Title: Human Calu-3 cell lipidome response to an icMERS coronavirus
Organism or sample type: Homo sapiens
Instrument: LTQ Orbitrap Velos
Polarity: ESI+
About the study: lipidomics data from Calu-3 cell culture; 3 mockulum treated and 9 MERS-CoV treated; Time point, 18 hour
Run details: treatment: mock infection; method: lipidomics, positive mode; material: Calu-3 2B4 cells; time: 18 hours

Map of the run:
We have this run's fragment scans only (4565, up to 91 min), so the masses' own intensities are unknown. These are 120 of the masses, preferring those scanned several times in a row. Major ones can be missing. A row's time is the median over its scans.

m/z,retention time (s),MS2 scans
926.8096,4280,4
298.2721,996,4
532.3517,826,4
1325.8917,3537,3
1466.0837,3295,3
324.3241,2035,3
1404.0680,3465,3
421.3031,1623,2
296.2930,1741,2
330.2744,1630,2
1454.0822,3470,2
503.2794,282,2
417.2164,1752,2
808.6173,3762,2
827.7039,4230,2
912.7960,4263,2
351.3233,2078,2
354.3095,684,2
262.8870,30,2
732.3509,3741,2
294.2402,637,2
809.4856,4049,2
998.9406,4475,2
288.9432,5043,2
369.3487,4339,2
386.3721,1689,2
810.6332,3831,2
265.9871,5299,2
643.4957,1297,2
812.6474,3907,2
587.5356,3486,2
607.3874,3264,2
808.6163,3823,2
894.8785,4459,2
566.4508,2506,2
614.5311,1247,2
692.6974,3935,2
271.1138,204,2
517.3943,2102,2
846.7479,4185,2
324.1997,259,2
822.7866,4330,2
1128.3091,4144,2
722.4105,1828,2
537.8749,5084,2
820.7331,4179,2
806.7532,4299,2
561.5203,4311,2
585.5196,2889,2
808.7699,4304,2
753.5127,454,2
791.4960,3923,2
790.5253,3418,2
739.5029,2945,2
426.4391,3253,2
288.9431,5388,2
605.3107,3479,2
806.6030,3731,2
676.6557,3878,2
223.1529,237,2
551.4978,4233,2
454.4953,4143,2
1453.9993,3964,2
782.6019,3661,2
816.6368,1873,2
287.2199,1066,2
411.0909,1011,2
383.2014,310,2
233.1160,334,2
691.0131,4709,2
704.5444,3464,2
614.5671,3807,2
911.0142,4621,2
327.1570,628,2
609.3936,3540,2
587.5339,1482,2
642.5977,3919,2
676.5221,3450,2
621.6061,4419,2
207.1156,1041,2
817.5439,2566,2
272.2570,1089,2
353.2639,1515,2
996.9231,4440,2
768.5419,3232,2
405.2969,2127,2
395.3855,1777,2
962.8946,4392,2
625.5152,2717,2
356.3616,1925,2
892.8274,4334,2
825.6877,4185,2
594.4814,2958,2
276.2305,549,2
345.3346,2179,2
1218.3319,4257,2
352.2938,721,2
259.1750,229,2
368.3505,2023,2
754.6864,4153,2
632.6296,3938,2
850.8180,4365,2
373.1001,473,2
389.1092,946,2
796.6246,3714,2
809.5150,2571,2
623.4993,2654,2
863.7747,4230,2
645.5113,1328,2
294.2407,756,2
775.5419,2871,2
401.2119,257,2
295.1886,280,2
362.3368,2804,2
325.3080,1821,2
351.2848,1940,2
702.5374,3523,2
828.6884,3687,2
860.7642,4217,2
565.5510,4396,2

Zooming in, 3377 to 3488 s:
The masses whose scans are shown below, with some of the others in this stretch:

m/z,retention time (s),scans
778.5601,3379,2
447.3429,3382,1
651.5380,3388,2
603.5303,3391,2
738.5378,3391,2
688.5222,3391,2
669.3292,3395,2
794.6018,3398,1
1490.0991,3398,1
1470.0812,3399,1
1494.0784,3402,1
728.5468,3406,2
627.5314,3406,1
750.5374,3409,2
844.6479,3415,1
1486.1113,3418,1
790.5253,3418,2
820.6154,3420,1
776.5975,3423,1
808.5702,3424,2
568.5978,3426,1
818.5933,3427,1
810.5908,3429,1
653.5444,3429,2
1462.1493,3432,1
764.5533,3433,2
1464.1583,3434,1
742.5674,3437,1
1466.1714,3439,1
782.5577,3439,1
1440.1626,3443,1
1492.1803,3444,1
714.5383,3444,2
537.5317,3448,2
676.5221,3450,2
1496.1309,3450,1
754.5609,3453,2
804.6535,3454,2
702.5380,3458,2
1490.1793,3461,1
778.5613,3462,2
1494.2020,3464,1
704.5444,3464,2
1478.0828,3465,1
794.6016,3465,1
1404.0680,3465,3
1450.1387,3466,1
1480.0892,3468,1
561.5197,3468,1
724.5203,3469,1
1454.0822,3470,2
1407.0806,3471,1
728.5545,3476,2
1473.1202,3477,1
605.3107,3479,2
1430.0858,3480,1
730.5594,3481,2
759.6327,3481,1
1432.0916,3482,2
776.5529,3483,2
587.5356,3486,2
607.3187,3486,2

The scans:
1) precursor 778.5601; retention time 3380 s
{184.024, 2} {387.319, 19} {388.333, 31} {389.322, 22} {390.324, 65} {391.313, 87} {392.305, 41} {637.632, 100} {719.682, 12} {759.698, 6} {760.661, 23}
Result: Tentative composition C45H79NO7P+. The selected precursor is its M+2 isotope peak.

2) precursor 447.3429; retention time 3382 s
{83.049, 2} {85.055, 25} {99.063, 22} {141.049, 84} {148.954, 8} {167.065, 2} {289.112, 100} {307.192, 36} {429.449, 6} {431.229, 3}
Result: Tentative composition C28H47O4+. This scan alone may not settle the call. Some main peaks are unassigned, so the spectrum may be mixed.

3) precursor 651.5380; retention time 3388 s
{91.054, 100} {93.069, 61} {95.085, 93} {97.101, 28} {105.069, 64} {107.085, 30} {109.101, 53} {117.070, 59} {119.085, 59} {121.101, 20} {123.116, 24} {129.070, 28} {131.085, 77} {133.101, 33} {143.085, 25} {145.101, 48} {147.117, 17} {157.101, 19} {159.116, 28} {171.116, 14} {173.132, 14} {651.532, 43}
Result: Candidate ion formulas, none certain: C36H75O9+ 0.10. Fragments with one fitting formula: 173.132 C13H17+, 171.116 C13H15+, 159.116 C12H15+, 157.101 C12H13+, 147.117 C11H15+, 145.101 C11H13+, 143.085 C11H11+, 133.101 C10H13+, 131.085 C10H11+, 129.070 C10H9+, 123.116 C9H15+, 121.101 C9H13+, 119.085 C9H11+, 117.070 C9H9+, 109.101 C8H13+, 107.085 C8H11+, 105.069 C8H9+, 97.101 C7H13+, 95.085 C7H11+, 93.069 C7H9+, 91.054 C7H7+. Often a marker: 91.054 (benzyl or tropylium); isomers are possible.

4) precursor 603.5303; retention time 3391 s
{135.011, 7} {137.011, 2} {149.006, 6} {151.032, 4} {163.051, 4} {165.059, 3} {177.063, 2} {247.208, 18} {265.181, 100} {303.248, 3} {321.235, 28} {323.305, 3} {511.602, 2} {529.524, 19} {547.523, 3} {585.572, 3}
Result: The ion is C39H71O4+. This scan alone may not settle the call.

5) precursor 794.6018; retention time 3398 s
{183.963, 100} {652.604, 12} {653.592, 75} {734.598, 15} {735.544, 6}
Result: Tentative composition C46H85NO7P+. This scan alone may not settle the call.

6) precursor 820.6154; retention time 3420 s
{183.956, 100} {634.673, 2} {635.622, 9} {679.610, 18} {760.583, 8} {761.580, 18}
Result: Tentative composition C48H87NO7P+.
Fragment ions:
- m/z 761.580 C46H82O6P+ loss of C2H5NO

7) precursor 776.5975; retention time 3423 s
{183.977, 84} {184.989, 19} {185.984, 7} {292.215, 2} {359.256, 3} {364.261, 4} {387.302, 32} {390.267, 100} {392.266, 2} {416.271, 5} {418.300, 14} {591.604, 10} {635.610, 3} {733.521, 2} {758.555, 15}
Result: Tentative composition C46H82NO8+. This scan alone may not settle the call.

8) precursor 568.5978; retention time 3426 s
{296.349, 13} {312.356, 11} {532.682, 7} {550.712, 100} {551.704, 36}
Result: The ion is C37H78NO2+. This scan alone may not settle the call.

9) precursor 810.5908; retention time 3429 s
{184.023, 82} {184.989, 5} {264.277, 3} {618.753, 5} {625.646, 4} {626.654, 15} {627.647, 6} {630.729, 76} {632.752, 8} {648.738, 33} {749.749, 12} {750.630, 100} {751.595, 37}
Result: Tentative composition C46H85NO8P+. This scan alone may not settle the call.

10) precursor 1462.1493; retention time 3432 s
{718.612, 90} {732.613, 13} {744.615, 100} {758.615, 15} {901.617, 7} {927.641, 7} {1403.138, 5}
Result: The ion is C80H164N2NaO14P2+. Another ion of the same compound would help confirm this. Some main peaks are unassigned, so the spectrum may be mixed.

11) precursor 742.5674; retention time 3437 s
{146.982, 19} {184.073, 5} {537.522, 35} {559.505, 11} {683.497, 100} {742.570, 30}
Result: Ion C40H82NNaO7P+, likely [M+Na]+ of C40H82NO7P; structure open.
Fragment ions:
- m/z 146.982 C2H5NaO4P+
- m/z 537.522 C35H69O3+
- m/z 683.497 C37H73NaO7P+ loss of C3H9N
- m/z 742.570 precursor

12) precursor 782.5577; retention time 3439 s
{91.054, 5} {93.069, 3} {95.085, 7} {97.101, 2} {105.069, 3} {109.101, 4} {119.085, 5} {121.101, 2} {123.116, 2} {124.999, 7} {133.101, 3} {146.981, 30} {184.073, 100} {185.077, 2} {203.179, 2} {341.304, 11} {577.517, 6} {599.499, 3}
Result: Tentative composition C42H82NNaO8P+. This scan alone may not settle the call.
Fragment ions:
- m/z 91.054 C7H7+
- m/z 95.085 C7H11+
- m/z 109.101 C8H13+
- m/z 119.085 C9H11+
- m/z 146.981 C2H5NaO4P+
- m/z 341.304 C21H41O3+

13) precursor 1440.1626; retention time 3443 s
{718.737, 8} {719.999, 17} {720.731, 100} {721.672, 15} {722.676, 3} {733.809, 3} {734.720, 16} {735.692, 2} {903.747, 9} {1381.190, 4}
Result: Tentative composition C80H165N2O14P2+. Another ion of the same compound would help confirm this. Some main peaks are unassigned, so the spectrum may be mixed.

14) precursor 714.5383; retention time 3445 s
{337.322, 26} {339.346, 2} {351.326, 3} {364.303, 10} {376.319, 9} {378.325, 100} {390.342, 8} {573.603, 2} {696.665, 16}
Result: Tentative composition C40H77NO7P+. This scan alone may not settle the call.
Fragment ions:
- m/z 376.319 C24H42NO2+

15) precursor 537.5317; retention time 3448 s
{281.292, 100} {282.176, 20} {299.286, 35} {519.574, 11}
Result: Tentative composition C34H69N2O2+. Some main peaks are unassigned, so the spectrum may be mixed.

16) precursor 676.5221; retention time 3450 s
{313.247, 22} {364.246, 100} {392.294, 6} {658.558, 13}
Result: Tentatively the lipid PE O-32:1 (C37H74NO7P, [M+H]+). This scan alone may not settle the call.
Fragment ions:
- m/z 364.246 C21H34NO4+

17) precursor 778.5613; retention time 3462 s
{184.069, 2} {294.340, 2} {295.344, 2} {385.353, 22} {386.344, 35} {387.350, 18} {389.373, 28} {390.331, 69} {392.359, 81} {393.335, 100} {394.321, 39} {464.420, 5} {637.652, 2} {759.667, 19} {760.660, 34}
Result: Tentative composition C45H79NO7P+. The selected precursor is its M+2 isotope peak.

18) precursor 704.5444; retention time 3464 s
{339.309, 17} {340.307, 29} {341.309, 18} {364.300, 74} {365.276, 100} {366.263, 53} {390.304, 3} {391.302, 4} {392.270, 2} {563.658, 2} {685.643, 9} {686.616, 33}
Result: Tentative composition C39H77NO7P+. The selected precursor is its M+2 isotope peak.

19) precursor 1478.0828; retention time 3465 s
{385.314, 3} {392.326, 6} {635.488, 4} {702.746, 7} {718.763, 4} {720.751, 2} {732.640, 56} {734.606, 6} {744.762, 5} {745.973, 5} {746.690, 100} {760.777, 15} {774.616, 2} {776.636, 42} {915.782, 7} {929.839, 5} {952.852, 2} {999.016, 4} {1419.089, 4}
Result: Tentative composition C82H156N2NaO14P2+. Another ion of the same compound would help confirm this. Some main peaks are unassigned, so the spectrum may be mixed.

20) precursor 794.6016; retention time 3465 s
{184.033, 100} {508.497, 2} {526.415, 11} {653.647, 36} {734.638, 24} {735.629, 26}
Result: Tentative composition C46H85NO7P+. This scan alone may not settle the call. Some main peaks are unassigned, so the spectrum may be mixed.

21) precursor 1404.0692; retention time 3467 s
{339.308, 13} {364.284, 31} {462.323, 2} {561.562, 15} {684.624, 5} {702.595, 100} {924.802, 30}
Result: Tentative composition C78H153N2O14P2+. Another ion of the same compound would help confirm this. Some main peaks are unassigned, so the spectrum may be mixed.

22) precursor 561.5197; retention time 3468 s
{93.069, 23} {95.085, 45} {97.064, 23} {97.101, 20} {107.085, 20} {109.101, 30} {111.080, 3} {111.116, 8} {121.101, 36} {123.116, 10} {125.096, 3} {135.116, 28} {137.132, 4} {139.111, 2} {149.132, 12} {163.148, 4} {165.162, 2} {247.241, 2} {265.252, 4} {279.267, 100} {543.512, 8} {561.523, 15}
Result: Tentative composition C37H69O3+.
Fragment ions:
- m/z 93.069 C7H9+
- m/z 95.085 C7H11+
- m/z 97.064 C6H9O+
- m/z 97.101 C7H13+
- m/z 107.085 C8H11+
- m/z 109.101 C8H13+
- m/z 111.116 C8H15+
- m/z 121.101 C9H13+
- m/z 123.116 C9H15+
- m/z 135.116 C10H15+
- m/z 137.132 C10H17+
- m/z 149.132 C11H17+
- m/z 163.148 C12H19+
- m/z 265.252 C18H33O+
- m/z 279.267 C19H35O+
- m/z 543.512 C37H67O2+ loss of H2O
- m/z 561.523 precursor

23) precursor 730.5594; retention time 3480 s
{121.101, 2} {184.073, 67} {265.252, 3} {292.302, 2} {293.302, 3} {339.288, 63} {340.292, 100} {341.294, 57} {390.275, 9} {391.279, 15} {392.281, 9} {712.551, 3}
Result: Tentative composition C41H79NO7P+. The selected precursor is its M+2 isotope peak.

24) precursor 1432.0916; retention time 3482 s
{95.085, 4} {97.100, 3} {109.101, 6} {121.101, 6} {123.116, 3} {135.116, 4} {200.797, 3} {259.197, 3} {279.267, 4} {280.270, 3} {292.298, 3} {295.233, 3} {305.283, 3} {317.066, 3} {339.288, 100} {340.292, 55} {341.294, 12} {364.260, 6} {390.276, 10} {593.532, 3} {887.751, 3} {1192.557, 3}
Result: Fragments with one fitting formula: 121.101 C9H13+, 109.101 C8H13+.

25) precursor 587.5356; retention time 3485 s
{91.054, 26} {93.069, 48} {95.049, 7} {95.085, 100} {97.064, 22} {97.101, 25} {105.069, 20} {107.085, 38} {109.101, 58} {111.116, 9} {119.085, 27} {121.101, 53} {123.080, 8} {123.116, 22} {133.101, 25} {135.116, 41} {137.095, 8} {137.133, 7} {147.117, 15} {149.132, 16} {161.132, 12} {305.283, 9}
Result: Tentative composition C39H71O3+.
Fragment ions:
- m/z 91.054 C7H7+
- m/z 93.069 C7H9+
- m/z 95.049 C6H7O+
- m/z 95.085 C7H11+
- m/z 97.064 C6H9O+
- m/z 97.101 C7H13+
- m/z 105.069 C8H9+
- m/z 107.085 C8H11+
- m/z 109.101 C8H13+
- m/z 111.116 C8H15+
- m/z 119.085 C9H11+
- m/z 121.101 C9H13+
- m/z 123.080 C8H11O+
- m/z 123.116 C9H15+
- m/z 133.101 C10H13+
- m/z 135.116 C10H15+
- m/z 137.095 C9H13O+
- m/z 137.133 C10H17+
- m/z 147.117 C11H15+
- m/z 149.132 C11H17+
- m/z 161.132 C12H17+
- m/z 305.283 C21H37O+

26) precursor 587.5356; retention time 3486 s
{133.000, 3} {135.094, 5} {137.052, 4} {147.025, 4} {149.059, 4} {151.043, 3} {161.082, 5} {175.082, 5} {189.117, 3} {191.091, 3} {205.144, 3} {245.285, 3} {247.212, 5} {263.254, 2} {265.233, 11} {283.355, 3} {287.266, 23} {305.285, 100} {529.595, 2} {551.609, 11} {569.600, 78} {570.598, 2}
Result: Tentative composition C39H71O3+. This scan alone may not settle the call.

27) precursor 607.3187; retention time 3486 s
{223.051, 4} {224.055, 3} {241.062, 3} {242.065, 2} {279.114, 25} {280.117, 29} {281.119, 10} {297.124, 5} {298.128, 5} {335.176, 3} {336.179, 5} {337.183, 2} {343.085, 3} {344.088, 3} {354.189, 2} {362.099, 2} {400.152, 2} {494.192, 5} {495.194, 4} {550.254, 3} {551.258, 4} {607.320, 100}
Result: Tentative composition C33H51O6P2+. The selected precursor is its M+2 isotope peak.

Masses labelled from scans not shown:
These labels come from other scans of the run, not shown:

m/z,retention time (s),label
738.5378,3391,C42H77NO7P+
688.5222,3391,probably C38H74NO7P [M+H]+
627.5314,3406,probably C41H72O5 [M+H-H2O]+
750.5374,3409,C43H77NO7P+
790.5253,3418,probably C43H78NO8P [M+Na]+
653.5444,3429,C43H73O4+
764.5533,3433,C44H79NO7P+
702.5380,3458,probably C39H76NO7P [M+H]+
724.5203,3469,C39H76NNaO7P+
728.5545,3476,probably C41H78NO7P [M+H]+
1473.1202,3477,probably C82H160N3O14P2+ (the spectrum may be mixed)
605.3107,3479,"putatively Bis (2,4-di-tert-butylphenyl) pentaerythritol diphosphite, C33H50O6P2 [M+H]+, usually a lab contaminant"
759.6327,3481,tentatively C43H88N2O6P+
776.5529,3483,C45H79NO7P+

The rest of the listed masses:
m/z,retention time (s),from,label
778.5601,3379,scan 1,perhaps an isotope peak of C45H79NO7P+
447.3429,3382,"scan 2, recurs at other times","tentatively C28H47O4+ (the spectrum may be mixed) (perhaps background, or a peak's tail)"
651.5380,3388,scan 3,unlabelled
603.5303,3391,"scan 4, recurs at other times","probably C39H71O4+ (perhaps background, or a peak's tail)"
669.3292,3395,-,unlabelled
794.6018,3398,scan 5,tentatively C46H85NO7P+
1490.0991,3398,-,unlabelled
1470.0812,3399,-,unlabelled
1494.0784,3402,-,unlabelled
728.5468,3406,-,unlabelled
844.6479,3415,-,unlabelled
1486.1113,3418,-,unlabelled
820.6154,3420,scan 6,tentatively C48H87NO7P+
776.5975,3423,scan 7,tentatively C46H82NO8+
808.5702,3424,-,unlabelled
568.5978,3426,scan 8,probably C37H78NO2+
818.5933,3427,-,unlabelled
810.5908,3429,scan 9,tentatively C46H85NO8P+
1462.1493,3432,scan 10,probably C80H164N2NaO14P2+ (the spectrum may be mixed)
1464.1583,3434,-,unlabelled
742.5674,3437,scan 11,probably C40H82NO7P [M+Na]+
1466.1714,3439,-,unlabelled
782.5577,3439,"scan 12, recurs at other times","tentatively C42H82NNaO8P+ (perhaps background, or a peak's tail)"
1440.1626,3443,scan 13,tentatively C80H165N2O14P2+ (the spectrum may be mixed)
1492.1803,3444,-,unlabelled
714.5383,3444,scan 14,tentatively C40H77NO7P+
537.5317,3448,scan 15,tentatively C34H69N2O2+ (the spectrum may be mixed)
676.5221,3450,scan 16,"tentatively PE O-32:1, C37H74NO7P [M+H]+"
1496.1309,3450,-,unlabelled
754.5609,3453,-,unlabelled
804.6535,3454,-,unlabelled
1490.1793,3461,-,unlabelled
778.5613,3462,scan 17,perhaps an isotope peak of C45H79NO7P+
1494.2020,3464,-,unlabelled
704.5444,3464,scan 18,perhaps an isotope peak of C39H77NO7P+
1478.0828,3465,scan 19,tentatively C82H156N2NaO14P2+ (the spectrum may be mixed)
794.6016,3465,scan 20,tentatively C46H85NO7P+ (the spectrum may be mixed)
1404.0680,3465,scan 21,tentatively C78H153N2O14P2+ (the spectrum may be mixed)
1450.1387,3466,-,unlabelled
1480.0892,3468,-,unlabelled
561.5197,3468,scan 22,tentatively C37H69O3+
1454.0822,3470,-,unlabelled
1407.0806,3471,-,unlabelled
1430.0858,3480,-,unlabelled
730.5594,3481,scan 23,perhaps an isotope peak of C41H79NO7P+
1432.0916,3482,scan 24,unlabelled
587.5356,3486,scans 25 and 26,tentatively C39H71O3+
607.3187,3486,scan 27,perhaps an isotope peak of C33H51O6P2+